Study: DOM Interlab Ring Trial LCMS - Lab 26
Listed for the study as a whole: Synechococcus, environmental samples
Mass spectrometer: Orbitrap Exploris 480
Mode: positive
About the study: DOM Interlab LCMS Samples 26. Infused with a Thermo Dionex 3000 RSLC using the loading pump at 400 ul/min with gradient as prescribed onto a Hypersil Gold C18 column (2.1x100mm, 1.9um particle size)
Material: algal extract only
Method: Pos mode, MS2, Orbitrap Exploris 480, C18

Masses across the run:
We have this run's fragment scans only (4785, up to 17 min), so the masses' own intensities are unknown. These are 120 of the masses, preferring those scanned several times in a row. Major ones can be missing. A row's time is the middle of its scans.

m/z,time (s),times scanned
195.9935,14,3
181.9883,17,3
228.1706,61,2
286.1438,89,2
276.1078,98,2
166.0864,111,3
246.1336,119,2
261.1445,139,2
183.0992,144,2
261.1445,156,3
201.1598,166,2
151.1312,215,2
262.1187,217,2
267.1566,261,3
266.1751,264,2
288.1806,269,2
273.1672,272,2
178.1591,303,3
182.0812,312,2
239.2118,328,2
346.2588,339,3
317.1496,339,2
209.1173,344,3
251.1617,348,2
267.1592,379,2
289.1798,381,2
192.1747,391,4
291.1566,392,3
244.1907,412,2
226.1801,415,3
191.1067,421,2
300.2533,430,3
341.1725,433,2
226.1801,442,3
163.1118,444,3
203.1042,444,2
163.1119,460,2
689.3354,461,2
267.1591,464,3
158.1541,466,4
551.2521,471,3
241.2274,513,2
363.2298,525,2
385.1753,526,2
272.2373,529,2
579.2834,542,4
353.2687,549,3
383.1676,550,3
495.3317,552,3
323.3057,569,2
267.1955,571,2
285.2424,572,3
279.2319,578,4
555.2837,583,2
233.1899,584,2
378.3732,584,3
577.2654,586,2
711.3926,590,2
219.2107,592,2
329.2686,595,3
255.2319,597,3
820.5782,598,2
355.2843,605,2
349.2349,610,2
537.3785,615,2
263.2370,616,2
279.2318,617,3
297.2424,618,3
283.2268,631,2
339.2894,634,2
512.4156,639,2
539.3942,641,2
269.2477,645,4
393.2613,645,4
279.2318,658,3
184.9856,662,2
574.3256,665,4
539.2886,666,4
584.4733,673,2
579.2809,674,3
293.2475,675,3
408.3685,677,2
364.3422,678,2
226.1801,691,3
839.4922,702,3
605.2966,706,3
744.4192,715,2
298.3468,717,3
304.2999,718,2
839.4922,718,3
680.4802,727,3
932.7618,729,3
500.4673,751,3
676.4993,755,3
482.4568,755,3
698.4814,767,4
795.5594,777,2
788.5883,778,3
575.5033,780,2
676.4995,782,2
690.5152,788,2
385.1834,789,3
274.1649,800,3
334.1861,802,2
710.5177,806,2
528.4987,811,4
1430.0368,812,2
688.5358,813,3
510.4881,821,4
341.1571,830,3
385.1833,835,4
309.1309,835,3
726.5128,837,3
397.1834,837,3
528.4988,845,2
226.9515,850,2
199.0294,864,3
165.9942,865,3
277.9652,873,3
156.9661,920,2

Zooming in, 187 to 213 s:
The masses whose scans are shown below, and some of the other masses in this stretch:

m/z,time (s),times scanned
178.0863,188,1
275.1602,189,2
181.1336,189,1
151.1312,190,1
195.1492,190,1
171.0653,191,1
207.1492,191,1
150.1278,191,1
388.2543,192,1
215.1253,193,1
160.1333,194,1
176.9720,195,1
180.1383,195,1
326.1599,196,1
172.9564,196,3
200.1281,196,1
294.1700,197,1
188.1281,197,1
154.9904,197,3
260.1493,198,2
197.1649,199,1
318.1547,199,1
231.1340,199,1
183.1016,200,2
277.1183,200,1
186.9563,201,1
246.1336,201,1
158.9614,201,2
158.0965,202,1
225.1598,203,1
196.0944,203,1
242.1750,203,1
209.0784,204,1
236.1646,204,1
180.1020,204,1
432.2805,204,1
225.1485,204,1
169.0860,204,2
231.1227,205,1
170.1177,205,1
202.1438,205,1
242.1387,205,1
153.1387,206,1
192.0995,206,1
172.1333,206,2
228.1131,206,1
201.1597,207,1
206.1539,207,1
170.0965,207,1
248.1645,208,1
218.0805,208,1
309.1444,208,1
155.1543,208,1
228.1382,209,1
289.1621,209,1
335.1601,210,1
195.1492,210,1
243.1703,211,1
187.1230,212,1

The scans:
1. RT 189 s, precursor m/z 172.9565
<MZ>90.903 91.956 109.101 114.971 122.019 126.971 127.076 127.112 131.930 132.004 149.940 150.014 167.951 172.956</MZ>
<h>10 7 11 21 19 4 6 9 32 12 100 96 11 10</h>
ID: Reads as inorganic or metal-containing ion. Confidence 0.80.

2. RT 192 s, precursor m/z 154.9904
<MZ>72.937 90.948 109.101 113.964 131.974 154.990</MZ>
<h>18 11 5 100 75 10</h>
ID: Reads as inorganic or metal-containing ion. Confidence 0.80.

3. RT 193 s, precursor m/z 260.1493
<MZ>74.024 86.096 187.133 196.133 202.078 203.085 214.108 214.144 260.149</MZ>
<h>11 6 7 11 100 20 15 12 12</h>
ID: Losses from the precursor: CH2O2 to 214.144, C2H6O to 214.108, CH2O2 + H2O to 196.133. Tentative composition C12H22NO5+. Another ion of the same compound would help confirm this. Much of the strong signal is not assigned to this ion.

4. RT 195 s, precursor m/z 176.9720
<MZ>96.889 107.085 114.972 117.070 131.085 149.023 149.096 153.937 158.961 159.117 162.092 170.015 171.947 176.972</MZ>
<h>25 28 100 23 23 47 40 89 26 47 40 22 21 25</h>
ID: Losses from the precursor: H2O to 158.961. Formula: undetermined. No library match.

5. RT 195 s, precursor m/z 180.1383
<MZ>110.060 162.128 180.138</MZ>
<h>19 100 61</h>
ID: Composition C11H18NO+; not identified further. Confidence 1.00.

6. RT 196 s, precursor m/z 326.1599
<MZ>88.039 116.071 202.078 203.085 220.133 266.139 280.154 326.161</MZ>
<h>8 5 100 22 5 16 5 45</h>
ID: Losses from the precursor: C2H4O2 to 266.139. Tentative composition C16H24NO6+. This scan alone may not settle the call. Much of the strong signal is not assigned to this ion.

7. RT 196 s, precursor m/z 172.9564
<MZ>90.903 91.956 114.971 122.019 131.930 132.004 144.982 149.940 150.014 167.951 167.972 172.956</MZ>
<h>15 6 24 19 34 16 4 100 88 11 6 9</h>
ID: Reads as inorganic or metal-containing ion. Confidence 0.80.

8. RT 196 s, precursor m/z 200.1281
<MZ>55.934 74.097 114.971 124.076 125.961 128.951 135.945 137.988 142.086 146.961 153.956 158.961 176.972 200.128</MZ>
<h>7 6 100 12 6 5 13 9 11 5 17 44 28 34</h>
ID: Tentative composition C10H18NO3+. The call may need more than this one scan. Much of the strong signal is not assigned to this ion.

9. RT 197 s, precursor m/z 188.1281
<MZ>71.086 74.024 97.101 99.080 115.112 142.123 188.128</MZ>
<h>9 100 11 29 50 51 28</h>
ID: Losses from the precursor: CH2O2 to 142.123. [M+H]+ of C9H17NO3; best candidate, uncertain: 2-amino-4-oxononanoic acid, CCCCCC(=O)CC(N)C(=O)O. Confidence 0.69. Class: Carboxylic acids and derivatives.
Chance of each structure for C9H17NO3 [M+H]+: 2-amino-4-oxononanoic acid, CCCCCC(=O)CC(N)C(=O)O: 69%; not listed: 31%

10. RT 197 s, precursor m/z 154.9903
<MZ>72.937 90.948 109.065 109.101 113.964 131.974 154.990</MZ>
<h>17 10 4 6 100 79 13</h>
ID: Reads as inorganic or metal-containing ion. Confidence 0.80.

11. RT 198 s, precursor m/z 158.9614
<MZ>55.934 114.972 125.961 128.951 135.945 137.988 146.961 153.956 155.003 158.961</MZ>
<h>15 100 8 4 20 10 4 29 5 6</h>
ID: Reads as salt cluster ion. Confidence 0.80.

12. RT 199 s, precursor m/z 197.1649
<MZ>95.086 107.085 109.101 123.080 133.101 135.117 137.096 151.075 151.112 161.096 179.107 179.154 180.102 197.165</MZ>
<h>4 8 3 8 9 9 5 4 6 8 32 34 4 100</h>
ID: Losses from the precursor: H2O to 179.154. Tentative composition C11H21N2O+. Confidence 0.79.

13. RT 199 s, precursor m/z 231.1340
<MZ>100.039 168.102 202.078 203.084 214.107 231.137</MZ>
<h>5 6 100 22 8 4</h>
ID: Tentative composition C10H19N2O4+. Another ion of the same compound would help confirm this. Much of the strong signal is not assigned to this ion.

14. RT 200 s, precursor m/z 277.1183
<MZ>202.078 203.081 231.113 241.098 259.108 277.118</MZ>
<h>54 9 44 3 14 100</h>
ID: Losses from the precursor: H2O to 259.108, CH2O2 to 231.113. Tentative composition C14H17N2O4+.

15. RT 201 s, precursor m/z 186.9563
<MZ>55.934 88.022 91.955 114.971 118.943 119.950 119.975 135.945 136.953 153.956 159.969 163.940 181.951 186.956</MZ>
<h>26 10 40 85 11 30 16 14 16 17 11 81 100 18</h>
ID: Reads as inorganic or metal-containing ion. Confidence 0.80.

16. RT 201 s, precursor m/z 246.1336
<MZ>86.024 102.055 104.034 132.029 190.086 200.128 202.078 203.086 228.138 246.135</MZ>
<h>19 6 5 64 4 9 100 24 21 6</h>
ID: Low-mass fragments fit 102.055 C4H8NO2+, 86.024 C3H4NO2+. Formula: undetermined. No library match.

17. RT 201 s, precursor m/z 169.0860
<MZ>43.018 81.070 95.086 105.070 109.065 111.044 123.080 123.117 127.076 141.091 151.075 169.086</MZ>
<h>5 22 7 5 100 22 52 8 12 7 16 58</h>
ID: Ion C9H13O3+, likely [M+H]+ of C9H12O3; structure open. Confidence 0.82.
Chance of each structure for C9H12O3 [M+H]+: 3-methyl-2-(3-oxobutyl)-2H-furan-5-one, CC(=O)CCC1OC(=O)C=C1C: 27%; 3,5-dimethyl-5-(2-oxopropyl)furan-2-one, CC(=O)CC1(C)C=C(C)C(=O)O1: 14%; CC(=O)CCC1=C(C)COC1=O (in silico): 5%; not listed: 54%

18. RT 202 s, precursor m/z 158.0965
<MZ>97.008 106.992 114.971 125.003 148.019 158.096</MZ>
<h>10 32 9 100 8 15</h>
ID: Composition C11H12N+; not identified further. Another ion of the same compound would help confirm this. Much of the strong signal is not assigned to this ion.

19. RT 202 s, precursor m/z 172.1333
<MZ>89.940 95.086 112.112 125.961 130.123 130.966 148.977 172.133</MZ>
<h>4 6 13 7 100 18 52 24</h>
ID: Losses from the precursor: C2H2O to 130.123, C2H4O2 to 112.112. Ion C9H18NO2+, likely [M+H]+ of C9H17NO2; structure open. Confidence 0.83.
Chance of each structure for C9H17NO2 [M+H]+: N-(6-oxoheptyl)acetamide, CC(=O)CCCCCNC(C)=O: 9%; N-(5-oxoheptyl)acetamide, CCC(=O)CCCCNC(C)=O: 6%; N-(7-oxoheptyl)acetamide, CC(=O)NCCCCCCC=O: 4%; not listed: 81%

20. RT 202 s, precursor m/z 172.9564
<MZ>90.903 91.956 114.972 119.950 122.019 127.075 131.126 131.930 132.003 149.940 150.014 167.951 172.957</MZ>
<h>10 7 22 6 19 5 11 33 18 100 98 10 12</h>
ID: Reads as inorganic or metal-containing ion. Confidence 0.80.

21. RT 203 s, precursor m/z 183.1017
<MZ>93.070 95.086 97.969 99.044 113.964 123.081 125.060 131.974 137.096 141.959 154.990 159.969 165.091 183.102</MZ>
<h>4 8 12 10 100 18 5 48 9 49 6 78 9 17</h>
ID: Losses from the precursor: C2H4O2 to 123.081. Tentative composition C10H15O3+. Another ion of the same compound would help confirm this. Much of the strong signal is not assigned to this ion.

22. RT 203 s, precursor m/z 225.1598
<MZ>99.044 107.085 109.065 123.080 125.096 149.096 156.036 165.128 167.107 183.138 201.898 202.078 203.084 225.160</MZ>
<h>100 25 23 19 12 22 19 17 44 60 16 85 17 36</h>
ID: Ion C12H21N2O2+, likely [M+H]+ of C12H20N2O2; structure open. Confidence 0.75.

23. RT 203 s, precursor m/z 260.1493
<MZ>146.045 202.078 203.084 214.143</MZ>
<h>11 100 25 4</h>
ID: Tentative composition C12H22NO5+. Another ion of the same compound would help confirm this. Much of the strong signal is not assigned to this ion.

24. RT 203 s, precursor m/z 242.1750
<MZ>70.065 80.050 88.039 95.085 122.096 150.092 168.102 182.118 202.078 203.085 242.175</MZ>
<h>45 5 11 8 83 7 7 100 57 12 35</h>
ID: Ion C13H24NO3+, likely [M+H]+ of C13H23NO3; structure open. Confidence 0.86.

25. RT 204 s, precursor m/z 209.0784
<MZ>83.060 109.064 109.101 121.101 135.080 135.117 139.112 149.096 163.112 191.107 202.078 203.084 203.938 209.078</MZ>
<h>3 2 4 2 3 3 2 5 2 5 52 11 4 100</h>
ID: Tentative composition C9H14NaO4+. This scan alone may not settle the call.

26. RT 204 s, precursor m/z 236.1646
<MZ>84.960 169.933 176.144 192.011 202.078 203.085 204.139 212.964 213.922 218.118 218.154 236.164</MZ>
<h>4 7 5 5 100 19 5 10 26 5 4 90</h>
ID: Tentative composition C14H22NO2+. Much of the strong signal is not assigned to this ion.

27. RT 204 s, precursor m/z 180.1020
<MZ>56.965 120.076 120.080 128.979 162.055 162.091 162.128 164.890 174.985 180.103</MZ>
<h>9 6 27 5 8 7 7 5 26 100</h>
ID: Losses from the precursor: H2O to 162.091, C2H4O2 to 120.080. Ion C10H14NO2+, likely [M+H]+ of C10H13NO2; structure open.

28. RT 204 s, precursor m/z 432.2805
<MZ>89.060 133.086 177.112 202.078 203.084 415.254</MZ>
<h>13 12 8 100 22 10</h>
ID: Losses from the precursor: NH3 to 415.254. Tentative composition C18H42NO10+.

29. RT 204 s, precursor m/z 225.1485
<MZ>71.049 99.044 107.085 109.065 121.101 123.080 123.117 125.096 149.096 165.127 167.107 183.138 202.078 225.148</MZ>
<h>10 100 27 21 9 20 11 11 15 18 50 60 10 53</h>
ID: Composition C13H21O3+; not identified further. Confidence 1.00.

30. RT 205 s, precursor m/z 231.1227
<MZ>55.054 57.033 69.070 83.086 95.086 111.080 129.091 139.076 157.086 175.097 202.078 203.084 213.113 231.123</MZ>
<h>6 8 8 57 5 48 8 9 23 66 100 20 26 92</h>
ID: Losses from the precursor: H2O to 213.113. Tentative composition C11H19O5+. Another ion of the same compound would help confirm this. Confidence 0.88.

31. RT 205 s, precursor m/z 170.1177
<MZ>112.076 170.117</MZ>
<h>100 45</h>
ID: Composition C9H16NO2+; not identified further. Confidence 1.00.

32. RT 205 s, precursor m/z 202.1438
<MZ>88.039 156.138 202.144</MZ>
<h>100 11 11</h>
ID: Ion C10H20NO3+, likely [M+H]+ of C10H19NO3; structure open. Confidence 0.82. Class: Carboxylic acids and derivatives.
Chance of each structure for C10H19NO3 [M+H]+: CCC=CCCCNC(CO)C(=O)O: 12%; CC=CCC(C)C(O)C(NC)C(=O)O: 5%; not listed: 83%

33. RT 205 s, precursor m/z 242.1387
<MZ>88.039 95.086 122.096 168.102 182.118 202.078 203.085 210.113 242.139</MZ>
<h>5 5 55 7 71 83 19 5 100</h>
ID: Losses from the precursor: C2H4O2 to 182.118. Composition C12H20NO4+; not identified further. Confidence 0.98. Class: Carboxylic acids and derivatives. This scan alone may not settle the call.

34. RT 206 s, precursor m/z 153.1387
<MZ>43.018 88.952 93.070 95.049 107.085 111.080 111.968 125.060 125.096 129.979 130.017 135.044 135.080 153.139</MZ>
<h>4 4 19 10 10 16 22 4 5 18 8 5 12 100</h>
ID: Composition C9H17N2+; not identified further. Another ion of the same compound would help confirm this.

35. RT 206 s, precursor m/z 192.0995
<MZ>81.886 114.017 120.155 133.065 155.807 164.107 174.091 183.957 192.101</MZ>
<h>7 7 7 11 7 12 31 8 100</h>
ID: Composition C9H15NNaO2+; not identified further. Another ion of the same compound would help confirm this.

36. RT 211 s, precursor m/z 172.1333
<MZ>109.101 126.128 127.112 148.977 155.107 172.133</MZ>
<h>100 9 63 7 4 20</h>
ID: Composition C9H18NO2+; not identified further. Confidence 1.00.

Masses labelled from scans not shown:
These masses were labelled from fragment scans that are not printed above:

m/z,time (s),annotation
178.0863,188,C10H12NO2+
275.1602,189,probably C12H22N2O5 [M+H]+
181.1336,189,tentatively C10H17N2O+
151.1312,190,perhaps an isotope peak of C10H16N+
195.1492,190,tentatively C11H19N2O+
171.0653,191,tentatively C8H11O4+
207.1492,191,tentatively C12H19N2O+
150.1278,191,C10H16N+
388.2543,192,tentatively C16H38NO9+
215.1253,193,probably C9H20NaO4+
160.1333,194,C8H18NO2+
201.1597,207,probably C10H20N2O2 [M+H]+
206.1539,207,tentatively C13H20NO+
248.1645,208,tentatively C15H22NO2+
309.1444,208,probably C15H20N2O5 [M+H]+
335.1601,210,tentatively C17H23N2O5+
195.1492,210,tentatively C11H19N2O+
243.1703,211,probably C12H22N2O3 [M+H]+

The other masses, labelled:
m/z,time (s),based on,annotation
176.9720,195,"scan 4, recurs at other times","no label (perhaps background, or a peak's tail)"
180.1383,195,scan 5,C11H18NO+
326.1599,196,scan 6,tentatively C16H24NO6+ (the spectrum may be mixed)
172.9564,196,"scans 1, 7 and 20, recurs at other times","probably an inorganic or metal-containing ion (perhaps background, or a peak's tail)"
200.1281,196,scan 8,tentatively C10H18NO3+ (the spectrum may be mixed)
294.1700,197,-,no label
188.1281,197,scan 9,"tentatively 2-amino-4-oxononanoic acid, C9H17NO3 [M+H]+"
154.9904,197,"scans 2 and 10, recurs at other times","probably an inorganic or metal-containing ion (perhaps background, or a peak's tail)"
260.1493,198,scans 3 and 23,tentatively C12H22NO5+ (the spectrum may be mixed)
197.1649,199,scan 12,tentatively C11H21N2O+
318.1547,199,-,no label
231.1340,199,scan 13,tentatively C10H19N2O4+ (the spectrum may be mixed)
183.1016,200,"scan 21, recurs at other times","tentatively C10H15O3+ (the spectrum may be mixed) (perhaps background, or a peak's tail)"
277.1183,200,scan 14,tentatively C14H17N2O4+
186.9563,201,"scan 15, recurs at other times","probably an inorganic or metal-containing ion (perhaps background, or a peak's tail)"
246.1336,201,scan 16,no label
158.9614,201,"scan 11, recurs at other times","probably a salt cluster ion (perhaps background, or a peak's tail)"
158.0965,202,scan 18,probably C11H12N+ (the spectrum may be mixed)
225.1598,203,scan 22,probably C12H20N2O2 [M+H]+
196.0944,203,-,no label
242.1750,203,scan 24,probably C13H23NO3 [M+H]+
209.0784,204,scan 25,tentatively C9H14NaO4+
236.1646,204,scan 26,tentatively C14H22NO2+ (the spectrum may be mixed)
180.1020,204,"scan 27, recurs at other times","probably C10H13NO2 [M+H]+ (perhaps background, or a peak's tail)"
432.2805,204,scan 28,tentatively C18H42NO10+
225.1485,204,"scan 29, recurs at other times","C13H21O3+ (perhaps background, or a peak's tail)"
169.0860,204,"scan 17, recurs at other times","probably C9H12O3 [M+H]+ (perhaps background, or a peak's tail)"
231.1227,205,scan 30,tentatively C11H19O5+
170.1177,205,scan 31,C9H16NO2+
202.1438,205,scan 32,probably C10H19NO3 [M+H]+
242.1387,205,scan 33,probably C12H20NO4+
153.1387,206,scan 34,probably C9H17N2+
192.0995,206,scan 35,probably C9H15NNaO2+
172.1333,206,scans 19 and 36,probably C9H17NO2 [M+H]+
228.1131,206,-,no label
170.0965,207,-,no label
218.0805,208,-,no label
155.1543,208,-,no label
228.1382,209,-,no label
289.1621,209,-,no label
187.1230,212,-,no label